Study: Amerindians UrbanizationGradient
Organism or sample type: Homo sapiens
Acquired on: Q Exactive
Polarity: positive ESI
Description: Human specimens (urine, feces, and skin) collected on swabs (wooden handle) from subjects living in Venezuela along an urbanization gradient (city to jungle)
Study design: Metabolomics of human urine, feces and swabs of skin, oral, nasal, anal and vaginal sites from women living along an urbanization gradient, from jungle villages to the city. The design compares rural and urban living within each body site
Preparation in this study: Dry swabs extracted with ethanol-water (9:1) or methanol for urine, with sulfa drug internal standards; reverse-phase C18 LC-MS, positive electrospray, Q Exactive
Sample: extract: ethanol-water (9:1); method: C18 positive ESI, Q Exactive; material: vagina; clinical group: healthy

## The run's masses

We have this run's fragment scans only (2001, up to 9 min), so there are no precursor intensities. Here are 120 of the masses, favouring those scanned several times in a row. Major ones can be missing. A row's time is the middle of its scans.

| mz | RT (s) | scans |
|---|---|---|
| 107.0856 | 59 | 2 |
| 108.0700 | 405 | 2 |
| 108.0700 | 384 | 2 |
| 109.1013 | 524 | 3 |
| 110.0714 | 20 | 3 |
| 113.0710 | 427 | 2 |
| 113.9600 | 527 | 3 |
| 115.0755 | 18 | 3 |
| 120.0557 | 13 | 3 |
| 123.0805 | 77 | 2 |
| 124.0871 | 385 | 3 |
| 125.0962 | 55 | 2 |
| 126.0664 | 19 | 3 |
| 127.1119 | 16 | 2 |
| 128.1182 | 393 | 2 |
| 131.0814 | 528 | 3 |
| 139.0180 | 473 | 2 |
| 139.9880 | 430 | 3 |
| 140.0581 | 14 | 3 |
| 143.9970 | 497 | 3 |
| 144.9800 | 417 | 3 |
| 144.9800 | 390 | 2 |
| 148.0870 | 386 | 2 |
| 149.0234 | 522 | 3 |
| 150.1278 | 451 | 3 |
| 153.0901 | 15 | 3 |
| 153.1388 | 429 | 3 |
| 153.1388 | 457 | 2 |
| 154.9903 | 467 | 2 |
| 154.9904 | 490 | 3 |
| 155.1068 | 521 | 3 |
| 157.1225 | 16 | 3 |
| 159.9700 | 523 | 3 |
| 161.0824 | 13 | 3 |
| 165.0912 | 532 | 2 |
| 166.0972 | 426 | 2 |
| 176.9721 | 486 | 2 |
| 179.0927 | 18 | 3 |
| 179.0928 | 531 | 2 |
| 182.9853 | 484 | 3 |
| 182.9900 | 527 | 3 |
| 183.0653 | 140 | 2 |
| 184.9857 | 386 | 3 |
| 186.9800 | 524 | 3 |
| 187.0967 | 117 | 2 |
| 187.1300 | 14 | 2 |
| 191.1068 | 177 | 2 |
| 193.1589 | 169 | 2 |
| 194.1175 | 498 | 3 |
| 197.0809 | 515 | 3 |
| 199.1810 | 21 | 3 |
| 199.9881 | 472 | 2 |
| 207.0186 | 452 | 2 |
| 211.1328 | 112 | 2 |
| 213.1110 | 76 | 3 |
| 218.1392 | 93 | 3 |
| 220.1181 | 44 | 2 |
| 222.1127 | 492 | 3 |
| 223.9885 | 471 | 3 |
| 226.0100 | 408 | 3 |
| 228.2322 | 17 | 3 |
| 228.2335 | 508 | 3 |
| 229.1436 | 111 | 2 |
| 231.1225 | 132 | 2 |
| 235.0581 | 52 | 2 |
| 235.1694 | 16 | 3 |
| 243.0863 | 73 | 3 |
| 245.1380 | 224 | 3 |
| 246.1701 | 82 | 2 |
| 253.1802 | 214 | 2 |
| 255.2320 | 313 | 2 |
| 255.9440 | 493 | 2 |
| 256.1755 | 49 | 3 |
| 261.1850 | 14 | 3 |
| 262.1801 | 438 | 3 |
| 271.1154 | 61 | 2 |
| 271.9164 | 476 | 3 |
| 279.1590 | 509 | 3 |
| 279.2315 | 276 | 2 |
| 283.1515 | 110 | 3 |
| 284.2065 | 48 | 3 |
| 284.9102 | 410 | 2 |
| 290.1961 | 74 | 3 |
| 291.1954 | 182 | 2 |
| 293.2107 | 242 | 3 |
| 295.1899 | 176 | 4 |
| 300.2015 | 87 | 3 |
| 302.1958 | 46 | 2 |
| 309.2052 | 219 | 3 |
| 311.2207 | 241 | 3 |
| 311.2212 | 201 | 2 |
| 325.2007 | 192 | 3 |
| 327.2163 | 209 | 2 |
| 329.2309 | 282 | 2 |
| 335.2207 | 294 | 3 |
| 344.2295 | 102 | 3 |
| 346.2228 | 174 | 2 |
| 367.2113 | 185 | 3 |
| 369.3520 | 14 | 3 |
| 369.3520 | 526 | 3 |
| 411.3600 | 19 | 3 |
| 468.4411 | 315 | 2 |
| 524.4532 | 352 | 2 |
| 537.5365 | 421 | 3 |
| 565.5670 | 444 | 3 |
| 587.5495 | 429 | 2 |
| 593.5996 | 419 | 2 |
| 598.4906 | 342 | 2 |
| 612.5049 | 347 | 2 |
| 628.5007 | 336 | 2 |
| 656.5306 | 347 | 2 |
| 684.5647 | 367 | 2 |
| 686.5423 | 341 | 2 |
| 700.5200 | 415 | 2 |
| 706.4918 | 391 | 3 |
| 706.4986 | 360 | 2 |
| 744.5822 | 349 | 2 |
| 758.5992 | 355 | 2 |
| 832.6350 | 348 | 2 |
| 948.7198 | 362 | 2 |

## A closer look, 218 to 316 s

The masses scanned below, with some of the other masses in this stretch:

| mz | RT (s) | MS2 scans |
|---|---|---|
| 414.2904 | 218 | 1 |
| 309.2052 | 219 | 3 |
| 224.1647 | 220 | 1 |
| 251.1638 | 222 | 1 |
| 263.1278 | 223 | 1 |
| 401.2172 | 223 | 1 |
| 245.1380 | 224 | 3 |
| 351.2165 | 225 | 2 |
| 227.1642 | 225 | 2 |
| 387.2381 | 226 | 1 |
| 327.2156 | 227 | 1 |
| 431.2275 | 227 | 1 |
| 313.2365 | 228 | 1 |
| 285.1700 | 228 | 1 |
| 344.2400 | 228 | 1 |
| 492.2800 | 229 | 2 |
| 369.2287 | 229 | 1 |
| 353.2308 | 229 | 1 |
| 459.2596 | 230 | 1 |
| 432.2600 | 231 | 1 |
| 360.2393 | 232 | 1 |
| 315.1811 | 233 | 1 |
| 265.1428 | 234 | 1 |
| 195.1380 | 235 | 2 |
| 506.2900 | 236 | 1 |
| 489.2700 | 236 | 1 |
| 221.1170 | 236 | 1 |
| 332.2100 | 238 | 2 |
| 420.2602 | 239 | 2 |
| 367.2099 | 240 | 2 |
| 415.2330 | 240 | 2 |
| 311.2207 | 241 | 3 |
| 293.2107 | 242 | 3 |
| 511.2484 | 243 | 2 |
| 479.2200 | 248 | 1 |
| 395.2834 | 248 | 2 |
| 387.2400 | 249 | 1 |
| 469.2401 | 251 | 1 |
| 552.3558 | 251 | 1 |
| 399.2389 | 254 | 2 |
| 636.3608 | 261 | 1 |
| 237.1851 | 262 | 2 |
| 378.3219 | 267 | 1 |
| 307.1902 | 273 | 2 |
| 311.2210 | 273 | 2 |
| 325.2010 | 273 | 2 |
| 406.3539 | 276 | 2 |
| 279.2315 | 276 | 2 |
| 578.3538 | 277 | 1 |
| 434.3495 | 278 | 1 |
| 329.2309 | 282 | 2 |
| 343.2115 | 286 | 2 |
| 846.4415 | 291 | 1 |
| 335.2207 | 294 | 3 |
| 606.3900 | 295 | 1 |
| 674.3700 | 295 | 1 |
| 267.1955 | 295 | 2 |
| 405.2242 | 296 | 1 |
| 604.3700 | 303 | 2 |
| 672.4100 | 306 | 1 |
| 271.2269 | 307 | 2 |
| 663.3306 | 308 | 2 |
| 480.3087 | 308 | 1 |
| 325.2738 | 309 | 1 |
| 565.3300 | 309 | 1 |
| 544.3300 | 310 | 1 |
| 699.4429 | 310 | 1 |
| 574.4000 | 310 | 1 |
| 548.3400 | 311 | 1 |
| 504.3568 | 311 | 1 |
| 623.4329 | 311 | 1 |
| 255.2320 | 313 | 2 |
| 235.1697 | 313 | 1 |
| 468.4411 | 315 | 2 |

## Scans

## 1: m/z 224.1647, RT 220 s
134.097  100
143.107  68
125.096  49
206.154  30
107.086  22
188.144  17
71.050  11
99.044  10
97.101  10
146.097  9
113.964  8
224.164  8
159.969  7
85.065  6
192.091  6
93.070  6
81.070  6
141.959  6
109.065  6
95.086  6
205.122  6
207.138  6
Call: The ion is C13H22NO2+. (p = 1.00).
Peak assignments:
- 71.050 C4H7O+
- 81.070 C6H9+
- 85.065 C5H9O+
- 93.070 C7H9+
- 95.086 C7H11+
- 97.101 C7H13+
- 99.044 C5H7O2+
- 107.086 C8H11+
- 109.065 C7H9O+
- 134.097 C9H12N+
- 143.107 C8H15O2+
- 146.097 C10H12N+
- 188.144 C13H18N+
- 206.154 C13H20NO+
- 207.138 C13H19O2+
- 224.164 C13H22NO2+ precursor

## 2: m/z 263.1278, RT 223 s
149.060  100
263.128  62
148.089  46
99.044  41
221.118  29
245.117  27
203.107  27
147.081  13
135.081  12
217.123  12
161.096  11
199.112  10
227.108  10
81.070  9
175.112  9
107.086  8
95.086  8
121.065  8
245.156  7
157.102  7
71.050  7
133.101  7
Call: The ion is C15H19O4+. (p = 1.00).
Peak assignments:
- 71.050 C4H7O+
- 81.070 C6H9+
- 95.086 C7H11+
- 99.044 C5H7O2+
- 107.086 C8H11+
- 121.065 C8H9O+
- 133.101 C10H13+
- 135.081 C9H11O+
- 147.081 C10H11O+
- 148.089 C10H12O+•
- 149.060 C9H9O2+
- 157.102 C12H13+
- 161.096 C11H13O+
- 175.112 C12H15O+
- 199.112 C14H15O+
- 203.107 C13H15O2+
- 217.123 C14H17O2+
- 221.118 C13H17O3+
- 227.108 C15H15O2+
- 245.117 C15H17O3+
- 263.128 C15H19O4+ precursor

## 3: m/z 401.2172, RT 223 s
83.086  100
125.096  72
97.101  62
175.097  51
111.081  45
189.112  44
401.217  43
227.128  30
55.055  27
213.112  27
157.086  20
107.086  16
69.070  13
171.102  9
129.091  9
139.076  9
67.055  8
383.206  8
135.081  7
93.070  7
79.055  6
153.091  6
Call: Best ion formula, uncertain: C20H33O8+. (p = 0.70).
Peak assignments:
- 55.055 C4H7+
- 67.055 C5H7+
- 69.070 C5H9+
- 79.055 C6H7+
- 83.086 C6H11+
- 93.070 C7H9+
- 97.101 C7H13+
- 107.086 C8H11+
- 111.081 C7H11O+
- 129.091 C7H13O2+
- 135.081 C9H11O+
- 139.076 C8H11O2+
- 153.091 C9H13O2+
- 157.086 C8H13O3+
- 171.102 C9H15O3+
- 175.097 C8H15O4+
- 189.112 C9H17O4+
- 213.112 C11H17O4+
- 227.128 C12H19O4+
- 383.206 C20H31O7+
- 401.217 C20H33O8+ precursor

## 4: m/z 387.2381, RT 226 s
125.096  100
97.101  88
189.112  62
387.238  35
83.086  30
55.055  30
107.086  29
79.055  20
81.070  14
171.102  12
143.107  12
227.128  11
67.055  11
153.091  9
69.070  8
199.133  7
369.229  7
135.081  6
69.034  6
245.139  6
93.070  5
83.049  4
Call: The ion is C20H35O7+. (p = 1.00).
Peak assignments:
- 55.055 C4H7+
- 67.055 C5H7+
- 69.034 C4H5O+
- 69.070 C5H9+
- 79.055 C6H7+
- 81.070 C6H9+
- 83.086 C6H11+
- 93.070 C7H9+
- 97.101 C7H13+
- 107.086 C8H11+
- 135.081 C9H11O+
- 143.107 C8H15O2+
- 153.091 C9H13O2+
- 171.102 C9H15O3+
- 189.112 C9H17O4+
- 199.133 C11H19O3+
- 227.128 C12H19O4+
- 245.139 C12H21O5+
- 369.229 C20H33O6+
- 387.238 C20H35O7+ precursor

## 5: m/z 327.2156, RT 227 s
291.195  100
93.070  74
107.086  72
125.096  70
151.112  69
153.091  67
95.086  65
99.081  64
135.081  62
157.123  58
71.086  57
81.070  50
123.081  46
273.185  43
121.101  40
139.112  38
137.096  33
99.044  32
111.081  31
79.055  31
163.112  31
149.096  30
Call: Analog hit: FA 18:2;O3 | [M+H-H2O]+ | delta +15.9949 | +O. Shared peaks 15, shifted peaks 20. That gives C18H31O5+. The formula is firmer than the structure.
Peak assignments:
- 79.055 C6H7+
- 81.070 C6H9+
- 93.070 C7H9+
- 95.086 C7H11+
- 99.044 C5H7O2+
- 99.081 C6H11O+
- 107.086 C8H11+
- 111.081 C7H11O+
- 135.081 C9H11O+
- 137.096 C9H13O+
- 139.112 C9H15O+
- 149.096 C10H13O+
- 151.112 C10H15O+
- 153.091 C9H13O2+
- 163.112 C11H15O+
- 273.185 C18H25O2+
- 291.195 C18H27O3+

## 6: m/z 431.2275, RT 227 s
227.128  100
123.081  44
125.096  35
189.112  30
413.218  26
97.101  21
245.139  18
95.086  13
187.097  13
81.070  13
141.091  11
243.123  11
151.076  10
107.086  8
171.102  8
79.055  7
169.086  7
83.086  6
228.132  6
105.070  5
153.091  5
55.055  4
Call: The ion is C21H35O9+. (p = 0.96).
Peak assignments:
- 55.055 C4H7+
- 79.055 C6H7+
- 81.070 C6H9+
- 83.086 C6H11+
- 95.086 C7H11+
- 97.101 C7H13+
- 105.070 C8H9+
- 107.086 C8H11+
- 141.091 C8H13O2+
- 151.076 C9H11O2+
- 153.091 C9H13O2+
- 169.086 C9H13O3+
- 171.102 C9H15O3+
- 187.097 C9H15O4+
- 189.112 C9H17O4+
- 227.128 C12H19O4+
- 243.123 C12H19O5+
- 245.139 C12H21O5+
- 413.218 C21H33O8+

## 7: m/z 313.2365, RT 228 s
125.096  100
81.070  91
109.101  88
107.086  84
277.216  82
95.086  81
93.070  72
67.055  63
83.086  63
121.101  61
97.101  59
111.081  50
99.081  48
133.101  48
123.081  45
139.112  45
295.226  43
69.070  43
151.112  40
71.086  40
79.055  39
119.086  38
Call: The ion is C18H33O4+. (p = 1.00).
Peak assignments:
- 67.055 C5H7+
- 69.070 C5H9+
- 71.086 C5H11+
- 79.055 C6H7+
- 81.070 C6H9+
- 83.086 C6H11+
- 93.070 C7H9+
- 95.086 C7H11+
- 97.101 C7H13+
- 99.081 C6H11O+
- 107.086 C8H11+
- 109.101 C8H13+
- 111.081 C7H11O+
- 119.086 C9H11+
- 133.101 C10H13+
- 139.112 C9H15O+
- 151.112 C10H15O+
- 277.216 C18H29O2+
- 295.226 C18H31O3+

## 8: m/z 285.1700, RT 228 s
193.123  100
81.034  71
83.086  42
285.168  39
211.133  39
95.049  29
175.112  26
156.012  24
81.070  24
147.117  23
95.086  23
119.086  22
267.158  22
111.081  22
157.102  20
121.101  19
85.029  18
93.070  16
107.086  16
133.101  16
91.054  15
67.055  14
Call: The ion is C15H25O5+. (p = 1.00). Class: Fatty Acyls.
Peak assignments:
- 67.055 C5H7+
- 81.034 C5H5O+
- 81.070 C6H9+
- 83.086 C6H11+
- 85.029 C4H5O2+
- 91.054 C7H7+
- 93.070 C7H9+
- 95.049 C6H7O+
- 95.086 C7H11+
- 107.086 C8H11+
- 111.081 C7H11O+
- 119.086 C9H11+
- 133.101 C10H13+
- 147.117 C11H15+
- 157.102 C12H13+
- 175.112 C12H15O+
- 193.123 C12H17O2+
- 211.133 C12H19O3+
- 267.158 C15H23O4+
- 285.168 C15H25O5+ precursor

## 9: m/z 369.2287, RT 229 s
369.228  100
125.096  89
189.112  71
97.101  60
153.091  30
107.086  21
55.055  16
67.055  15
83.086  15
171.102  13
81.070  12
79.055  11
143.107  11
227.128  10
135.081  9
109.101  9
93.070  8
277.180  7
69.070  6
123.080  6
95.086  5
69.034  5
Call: The ion is C20H33O6+. (p = 0.98).
Peak assignments:
- 55.055 C4H7+
- 67.055 C5H7+
- 69.034 C4H5O+
- 69.070 C5H9+
- 79.055 C6H7+
- 81.070 C6H9+
- 83.086 C6H11+
- 93.070 C7H9+
- 95.086 C7H11+
- 97.101 C7H13+
- 107.086 C8H11+
- 109.101 C8H13+
- 135.081 C9H11O+
- 143.107 C8H15O2+
- 153.091 C9H13O2+
- 171.102 C9H15O3+
- 189.112 C9H17O4+
- 227.128 C12H19O4+
- 277.180 C17H25O3+
- 369.228 C20H33O6+ precursor

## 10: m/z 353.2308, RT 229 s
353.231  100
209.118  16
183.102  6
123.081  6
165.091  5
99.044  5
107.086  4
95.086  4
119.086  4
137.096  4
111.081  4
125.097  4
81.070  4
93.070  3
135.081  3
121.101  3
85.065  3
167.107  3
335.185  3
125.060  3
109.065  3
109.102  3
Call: The ion is C20H33O5+. Another ion of the same compound would help confirm this. (p = 0.94).
Peak assignments:
- 81.070 C6H9+
- 85.065 C5H9O+
- 93.070 C7H9+
- 95.086 C7H11+
- 99.044 C5H7O2+
- 107.086 C8H11+
- 109.065 C7H9O+
- 109.102 C8H13+
- 111.081 C7H11O+
- 119.086 C9H11+
- 125.060 C7H9O2+
- 135.081 C9H11O+
- 137.096 C9H13O+
- 165.091 C10H13O2+
- 167.107 C10H15O2+
- 183.102 C10H15O3+
- 209.118 C12H17O3+
- 353.231 C20H33O5+ precursor

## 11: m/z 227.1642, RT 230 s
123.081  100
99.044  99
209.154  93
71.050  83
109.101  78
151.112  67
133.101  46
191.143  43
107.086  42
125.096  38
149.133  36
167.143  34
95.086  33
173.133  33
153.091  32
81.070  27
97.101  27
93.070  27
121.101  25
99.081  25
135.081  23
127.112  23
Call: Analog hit: Walleminone | C=C1CC(O)C(O)C(C)C(=O)CC2C1CC2(C)C | [M+H]+ | delta -26.0157 | -C2H2. (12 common, 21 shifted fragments) Likely C13H22O3, observed as [M+H]+. Treat the relationship as a lead only.
Peak assignments:
- 71.050 C4H7O+
- 81.070 C6H9+
- 93.070 C7H9+
- 95.086 C7H11+
- 97.101 C7H13+
- 99.044 C5H7O2+
- 99.081 C6H11O+
- 107.086 C8H11+
- 109.101 C8H13+
- 133.101 C10H13+
- 149.133 C11H17+
- 151.112 C10H15O+
- 153.091 C9H13O2+
- 167.143 C11H19O+
- 191.143 C13H19O+
- 209.154 C13H21O2+

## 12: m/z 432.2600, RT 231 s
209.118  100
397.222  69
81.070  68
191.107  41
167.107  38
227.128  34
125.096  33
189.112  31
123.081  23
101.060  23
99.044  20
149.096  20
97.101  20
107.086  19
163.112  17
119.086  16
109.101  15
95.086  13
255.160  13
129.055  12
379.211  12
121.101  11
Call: Ion C21H38NO8+, likely [M+NH4]+ of C21H34O8; structure open. (p = 0.99).
Peak assignments:
- 81.070 C6H9+
- 95.086 C7H11+
- 97.101 C7H13+
- 99.044 C5H7O2+
- 101.060 C5H9O2+
- 107.086 C8H11+
- 109.101 C8H13+
- 119.086 C9H11+
- 129.055 C6H9O3+
- 149.096 C10H13O+
- 163.112 C11H15O+
- 167.107 C10H15O2+
- 189.112 C9H17O4+
- 191.107 C12H15O2+
- 209.118 C12H17O3+
- 227.128 C12H19O4+
- 255.160 C14H23O4+
- 379.211 C21H31O6+
- 397.222 C21H33O7+

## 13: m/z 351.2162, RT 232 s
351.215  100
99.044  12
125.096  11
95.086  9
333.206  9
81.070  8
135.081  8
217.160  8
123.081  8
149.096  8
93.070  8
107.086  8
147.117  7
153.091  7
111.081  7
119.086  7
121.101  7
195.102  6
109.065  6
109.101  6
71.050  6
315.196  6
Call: Ion C20H31O5+, likely [M+H]+ of C20H30O5; structure open. (p = 0.77).
Peak assignments:
- 71.050 C4H7O+
- 81.070 C6H9+
- 93.070 C7H9+
- 95.086 C7H11+
- 99.044 C5H7O2+
- 107.086 C8H11+
- 109.065 C7H9O+
- 109.101 C8H13+
- 111.081 C7H11O+
- 119.086 C9H11+
- 135.081 C9H11O+
- 147.117 C11H15+
- 149.096 C10H13O+
- 153.091 C9H13O2+
- 195.102 C11H15O3+
- 217.160 C15H21O+
- 315.196 C20H27O3+
- 333.206 C20H29O4+
- 351.215 C20H31O5+ precursor

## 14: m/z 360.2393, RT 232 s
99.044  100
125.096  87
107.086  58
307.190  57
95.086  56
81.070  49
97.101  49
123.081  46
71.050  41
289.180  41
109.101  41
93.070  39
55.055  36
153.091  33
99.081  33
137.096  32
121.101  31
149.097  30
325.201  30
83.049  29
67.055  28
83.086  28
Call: Ion C18H34NO6+, likely [M+NH4]+ of C18H30O6; structure open. (p = 0.97).
Peak assignments:
- 55.055 C4H7+
- 67.055 C5H7+
- 71.050 C4H7O+
- 81.070 C6H9+
- 83.049 C5H7O+
- 83.086 C6H11+
- 93.070 C7H9+
- 95.086 C7H11+
- 97.101 C7H13+
- 99.044 C5H7O2+
- 99.081 C6H11O+
- 107.086 C8H11+
- 109.101 C8H13+
- 137.096 C9H13O+
- 149.097 C10H13O+
- 153.091 C9H13O2+
- 289.180 C18H25O3+
- 307.190 C18H27O4+
- 325.201 C18H29O5+

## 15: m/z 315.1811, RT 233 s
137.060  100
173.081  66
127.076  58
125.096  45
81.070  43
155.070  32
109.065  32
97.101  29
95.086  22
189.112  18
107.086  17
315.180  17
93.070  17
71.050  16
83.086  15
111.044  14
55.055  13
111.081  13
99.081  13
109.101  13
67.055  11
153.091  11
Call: The ion is C16H27O6+. (p = 0.93).
Peak assignments:
- 55.055 C4H7+
- 67.055 C5H7+
- 71.050 C4H7O+
- 81.070 C6H9+
- 83.086 C6H11+
- 93.070 C7H9+
- 95.086 C7H11+
- 97.101 C7H13+
- 99.081 C6H11O+
- 107.086 C8H11+
- 109.065 C7H9O+
- 109.101 C8H13+
- 111.044 C6H7O2+
- 111.081 C7H11O+
- 127.076 C7H11O2+
- 137.060 C8H9O2+
- 153.091 C9H13O2+
- 155.070 C8H11O3+
- 173.081 C8H13O4+
- 189.112 C9H17O4+
- 315.180 C16H27O6+ precursor

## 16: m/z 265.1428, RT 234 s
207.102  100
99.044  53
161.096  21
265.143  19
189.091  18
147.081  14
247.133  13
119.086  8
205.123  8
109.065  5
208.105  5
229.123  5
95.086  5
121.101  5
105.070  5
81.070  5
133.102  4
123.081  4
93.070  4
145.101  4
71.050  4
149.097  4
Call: The ion is C15H21O4+. (p = 1.00).
Peak assignments:
- 71.050 C4H7O+
- 81.070 C6H9+
- 93.070 C7H9+
- 95.086 C7H11+
- 99.044 C5H7O2+
- 105.070 C8H9+
- 109.065 C7H9O+
- 119.086 C9H11+
- 133.102 C10H13+
- 145.101 C11H13+
- 147.081 C10H11O+
- 149.097 C10H13O+
- 161.096 C11H13O+
- 189.091 C12H13O2+
- 205.123 C13H17O2+
- 207.102 C12H15O3+
- 229.123 C15H17O2+
- 247.133 C15H19O3+
- 265.143 C15H21O4+ precursor

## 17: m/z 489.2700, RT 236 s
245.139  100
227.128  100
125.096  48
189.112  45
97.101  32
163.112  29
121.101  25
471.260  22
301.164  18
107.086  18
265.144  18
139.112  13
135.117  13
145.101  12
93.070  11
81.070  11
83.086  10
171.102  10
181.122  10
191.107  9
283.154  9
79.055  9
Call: The ion is C24H41O10+. (p = 0.98).
Peak assignments:
- 79.055 C6H7+
- 81.070 C6H9+
- 83.086 C6H11+
- 93.070 C7H9+
- 97.101 C7H13+
- 107.086 C8H11+
- 135.117 C10H15+
- 139.112 C9H15O+
- 145.101 C11H13+
- 163.112 C11H15O+
- 171.102 C9H15O3+
- 181.122 C11H17O2+
- 189.112 C9H17O4+
- 191.107 C12H15O2+
- 227.128 C12H19O4+
- 245.139 C12H21O5+
- 265.144 C15H21O4+
- 283.154 C15H23O5+
- 301.164 C15H25O6+
- 471.260 C24H39O9+

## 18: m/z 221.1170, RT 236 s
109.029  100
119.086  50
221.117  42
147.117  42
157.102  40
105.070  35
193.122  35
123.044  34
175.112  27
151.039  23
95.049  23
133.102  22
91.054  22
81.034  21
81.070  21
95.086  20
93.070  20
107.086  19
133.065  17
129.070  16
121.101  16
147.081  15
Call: The ion is C13H17O3+. (p = 1.00).
Peak assignments:
- 81.034 C5H5O+
- 81.070 C6H9+
- 91.054 C7H7+
- 93.070 C7H9+
- 95.049 C6H7O+
- 95.086 C7H11+
- 105.070 C8H9+
- 107.086 C8H11+
- 109.029 C6H5O2+
- 119.086 C9H11+
- 123.044 C7H7O2+
- 129.070 C10H9+
- 133.065 C9H9O+
- 133.102 C10H13+
- 147.081 C10H11O+
- 147.117 C11H15+
- 151.039 C8H7O3+
- 157.102 C12H13+
- 175.112 C12H15O+
- 193.122 C12H17O2+
- 221.117 C13H17O3+ precursor

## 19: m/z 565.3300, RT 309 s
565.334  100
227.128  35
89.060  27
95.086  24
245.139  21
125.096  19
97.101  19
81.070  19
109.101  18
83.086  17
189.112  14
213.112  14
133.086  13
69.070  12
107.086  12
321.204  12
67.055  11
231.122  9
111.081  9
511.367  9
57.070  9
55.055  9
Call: Small ions: 133.086 C6H13O3+, 111.081 C7H11O+, 109.101 C8H13+, 107.086 C8H11+, 97.101 C7H13+, 95.086 C7H11+, 89.060 C4H9O2+, 83.086 C6H11+, 81.070 C6H9+, 69.070 C5H9+, 67.055 C5H7+, 57.070 C4H9+, 55.055 C4H7+. Often a marker: 133.086 (polyethylene glycol unit), 89.060 (polyethylene glycol unit); isomers are possible.

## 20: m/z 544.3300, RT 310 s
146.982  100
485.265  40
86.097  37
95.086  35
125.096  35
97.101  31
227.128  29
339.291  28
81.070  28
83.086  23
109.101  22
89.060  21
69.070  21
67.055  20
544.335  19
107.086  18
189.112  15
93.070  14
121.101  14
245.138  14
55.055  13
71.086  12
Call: Small ions: 109.101 C8H13+, 107.086 C8H11+, 97.101 C7H13+, 95.086 C7H11+, 93.070 C7H9+, 89.060 C4H9O2+, 86.097 C5H12N+, 83.086 C6H11+, 81.070 C6H9+, 71.086 C5H11+, 69.070 C5H9+, 67.055 C5H7+, 55.055 C4H7+. Often a marker: 89.060 (polyethylene glycol unit), 86.097 (leucine or isoleucine immonium); isomers are possible.

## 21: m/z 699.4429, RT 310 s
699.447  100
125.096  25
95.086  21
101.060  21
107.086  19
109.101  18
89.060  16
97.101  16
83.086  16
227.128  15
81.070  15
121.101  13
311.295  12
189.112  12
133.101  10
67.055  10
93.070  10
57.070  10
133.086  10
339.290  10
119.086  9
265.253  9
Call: Small ions: 133.101 C10H13+, 133.086 C6H13O3+, 119.086 C9H11+, 109.101 C8H13+, 107.086 C8H11+, 101.060 C5H9O2+, 97.101 C7H13+, 95.086 C7H11+, 93.070 C7H9+, 89.060 C4H9O2+, 83.086 C6H11+, 81.070 C6H9+, 67.055 C5H7+, 57.070 C4H9+. Often a marker: 133.086 (polyethylene glycol unit), 89.060 (polyethylene glycol unit); isomers are possible. Tentative formulas, best first: C36H63N2O11+ 0.28.

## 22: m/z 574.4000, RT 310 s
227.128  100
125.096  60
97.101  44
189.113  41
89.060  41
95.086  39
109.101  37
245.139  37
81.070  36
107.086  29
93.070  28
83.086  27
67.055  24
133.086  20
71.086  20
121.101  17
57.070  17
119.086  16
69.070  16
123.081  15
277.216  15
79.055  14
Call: Small ions: 133.086 C6H13O3+, 119.086 C9H11+, 109.101 C8H13+, 107.086 C8H11+, 97.101 C7H13+, 95.086 C7H11+, 93.070 C7H9+, 89.060 C4H9O2+, 83.086 C6H11+, 81.070 C6H9+, 79.055 C6H7+, 71.086 C5H11+, 69.070 C5H9+, 67.055 C5H7+, 57.070 C4H9+. Often a marker: 133.086 (polyethylene glycol unit), 89.060 (polyethylene glycol unit); isomers are possible.

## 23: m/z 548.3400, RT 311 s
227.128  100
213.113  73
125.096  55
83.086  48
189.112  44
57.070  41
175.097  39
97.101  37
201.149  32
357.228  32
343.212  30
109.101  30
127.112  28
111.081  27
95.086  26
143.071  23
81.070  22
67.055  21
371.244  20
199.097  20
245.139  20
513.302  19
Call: Tentatively CCCCCCCC(=O)OCC(COC(=O)CCC(=O)OC(C)CC(=O)O)OC(=O)CCCCCCC or a related isomer (C27H46O10, [M+NH4]+). (p = 0.51).
Peak assignments:
- 57.070 C4H9+
- 67.055 C5H7+
- 81.070 C6H9+
- 83.086 C6H11+
- 95.086 C7H11+
- 97.101 C7H13+
- 109.101 C8H13+
- 111.081 C7H11O+
- 127.112 C8H15O+
- 143.071 C7H11O3+
- 175.097 C8H15O4+
- 189.112 C9H17O4+
- 199.097 C10H15O4+
- 201.149 C11H21O3+
- 213.113 C11H17O4+
- 227.128 C12H19O4+
- 245.139 C12H21O5+
- 343.212 C18H31O6+
- 357.228 C19H33O6+
- 371.244 C20H35O6+

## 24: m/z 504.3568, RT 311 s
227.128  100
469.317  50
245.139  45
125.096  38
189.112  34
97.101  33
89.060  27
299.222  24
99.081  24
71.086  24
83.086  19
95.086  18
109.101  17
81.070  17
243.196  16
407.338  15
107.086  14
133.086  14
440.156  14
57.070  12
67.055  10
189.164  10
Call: Small ions: 133.086 C6H13O3+, 109.101 C8H13+, 107.086 C8H11+, 99.081 C6H11O+, 97.101 C7H13+, 95.086 C7H11+, 89.060 C4H9O2+, 83.086 C6H11+, 81.070 C6H9+, 71.086 C5H11+, 67.055 C5H7+, 57.070 C4H9+. Often a marker: 89.060 (polyethylene glycol unit); isomers are possible.

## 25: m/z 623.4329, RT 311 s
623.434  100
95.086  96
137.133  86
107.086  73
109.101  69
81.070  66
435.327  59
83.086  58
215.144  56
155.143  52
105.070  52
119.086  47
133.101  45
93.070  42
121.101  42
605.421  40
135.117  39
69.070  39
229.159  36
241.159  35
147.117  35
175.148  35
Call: Best ion formula, uncertain: C39H59O6+. (p = 0.59).
Peak assignments:
- 69.070 C5H9+
- 81.070 C6H9+
- 83.086 C6H11+
- 93.070 C7H9+
- 95.086 C7H11+
- 105.070 C8H9+
- 107.086 C8H11+
- 109.101 C8H13+
- 119.086 C9H11+
- 133.101 C10H13+
- 135.117 C10H15+
- 137.133 C10H17+
- 147.117 C11H15+
- 155.143 C10H19O+
- 175.148 C13H19+
- 215.144 C15H19O+
- 229.159 C16H21O+
- 241.159 C17H21O+
- 435.327 C30H43O2+
- 605.421 C39H57O5+
- 623.434 C39H59O6+ precursor

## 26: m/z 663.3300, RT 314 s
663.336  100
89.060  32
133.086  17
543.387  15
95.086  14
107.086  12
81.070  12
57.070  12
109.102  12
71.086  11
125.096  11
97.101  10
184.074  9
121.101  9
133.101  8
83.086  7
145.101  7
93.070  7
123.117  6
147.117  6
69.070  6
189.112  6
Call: Small ions: 147.117 C11H15+, 145.101 C11H13+, 133.101 C10H13+, 133.086 C6H13O3+, 123.117 C9H15+, 109.102 C8H13+, 107.086 C8H11+, 97.101 C7H13+, 95.086 C7H11+, 93.070 C7H9+, 89.060 C4H9O2+, 83.086 C6H11+, 81.070 C6H9+, 71.086 C5H11+, 69.070 C5H9+, 57.070 C4H9+. Often a marker: 133.086 (polyethylene glycol unit), 89.060 (polyethylene glycol unit); isomers are possible.

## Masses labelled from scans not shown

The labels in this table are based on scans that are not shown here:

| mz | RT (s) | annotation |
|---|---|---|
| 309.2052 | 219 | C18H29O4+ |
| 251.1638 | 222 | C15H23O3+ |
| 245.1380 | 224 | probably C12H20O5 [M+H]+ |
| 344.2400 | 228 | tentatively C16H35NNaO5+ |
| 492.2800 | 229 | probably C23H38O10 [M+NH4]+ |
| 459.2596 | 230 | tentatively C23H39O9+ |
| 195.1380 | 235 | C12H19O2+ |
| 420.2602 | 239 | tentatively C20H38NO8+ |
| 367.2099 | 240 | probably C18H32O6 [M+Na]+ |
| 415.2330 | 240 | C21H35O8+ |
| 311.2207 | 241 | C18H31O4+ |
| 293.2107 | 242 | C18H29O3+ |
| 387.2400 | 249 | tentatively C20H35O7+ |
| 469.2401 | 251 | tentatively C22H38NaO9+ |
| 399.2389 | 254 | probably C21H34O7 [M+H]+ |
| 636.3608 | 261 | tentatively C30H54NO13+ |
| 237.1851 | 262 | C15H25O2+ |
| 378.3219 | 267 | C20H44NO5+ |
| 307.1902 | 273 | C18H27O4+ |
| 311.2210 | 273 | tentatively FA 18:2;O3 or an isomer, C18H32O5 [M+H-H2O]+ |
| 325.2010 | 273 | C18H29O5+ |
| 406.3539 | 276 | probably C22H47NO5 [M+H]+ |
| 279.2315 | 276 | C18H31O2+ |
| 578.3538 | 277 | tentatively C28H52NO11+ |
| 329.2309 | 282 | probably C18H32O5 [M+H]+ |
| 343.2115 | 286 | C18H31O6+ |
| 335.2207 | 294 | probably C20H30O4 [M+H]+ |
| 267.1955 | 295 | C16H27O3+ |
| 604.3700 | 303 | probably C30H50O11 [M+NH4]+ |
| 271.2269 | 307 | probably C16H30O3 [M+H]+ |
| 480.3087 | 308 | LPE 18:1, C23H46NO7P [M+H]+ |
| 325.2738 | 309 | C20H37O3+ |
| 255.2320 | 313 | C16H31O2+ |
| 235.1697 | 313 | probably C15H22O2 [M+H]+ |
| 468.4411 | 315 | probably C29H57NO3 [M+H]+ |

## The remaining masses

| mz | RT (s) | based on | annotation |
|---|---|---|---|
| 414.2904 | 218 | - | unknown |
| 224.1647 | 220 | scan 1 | C13H22NO2+ |
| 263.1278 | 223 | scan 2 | C15H19O4+ |
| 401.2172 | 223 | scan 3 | tentatively C20H33O8+ |
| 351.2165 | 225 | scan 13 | probably C20H30O5 [M+H]+ |
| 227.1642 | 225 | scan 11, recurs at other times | probably C13H22O3 [M+H]+ (perhaps background, or a peak's tail) |
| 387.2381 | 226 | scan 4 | C20H35O7+ |
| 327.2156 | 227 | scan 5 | C18H31O5+ |
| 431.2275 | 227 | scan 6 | C21H35O9+ |
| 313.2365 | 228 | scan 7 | C18H33O4+ |
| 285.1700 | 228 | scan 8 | C15H25O5+ |
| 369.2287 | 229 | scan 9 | C20H33O6+ |
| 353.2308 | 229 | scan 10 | probably C20H33O5+ |
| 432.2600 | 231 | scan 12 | probably C21H34O8 [M+NH4]+ |
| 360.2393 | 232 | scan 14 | probably C18H30O6 [M+NH4]+ |
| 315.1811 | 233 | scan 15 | C16H27O6+ |
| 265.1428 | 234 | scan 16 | C15H21O4+ |
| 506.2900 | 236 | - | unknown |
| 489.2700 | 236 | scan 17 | C24H41O10+ |
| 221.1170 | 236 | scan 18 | C13H17O3+ |
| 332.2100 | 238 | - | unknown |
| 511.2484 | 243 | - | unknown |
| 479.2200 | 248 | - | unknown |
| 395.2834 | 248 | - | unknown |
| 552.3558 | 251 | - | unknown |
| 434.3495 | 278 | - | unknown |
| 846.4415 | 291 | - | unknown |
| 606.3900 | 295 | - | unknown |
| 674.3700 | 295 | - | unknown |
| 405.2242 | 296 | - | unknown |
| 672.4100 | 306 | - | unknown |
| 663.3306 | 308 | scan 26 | unknown |
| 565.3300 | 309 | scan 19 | unknown |
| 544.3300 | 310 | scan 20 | unknown |
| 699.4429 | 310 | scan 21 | unknown |
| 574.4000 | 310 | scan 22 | unknown |
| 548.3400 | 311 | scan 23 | tentatively CCCCCCCC(=O)OCC(COC(=O)CCC(=O)OC(C)CC(=O)O)OC(=O)CCCCCCC or an isomer, C27H46O10 [M+NH4]+ |
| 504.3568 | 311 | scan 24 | unknown |
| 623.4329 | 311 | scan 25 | tentatively C39H59O6+ |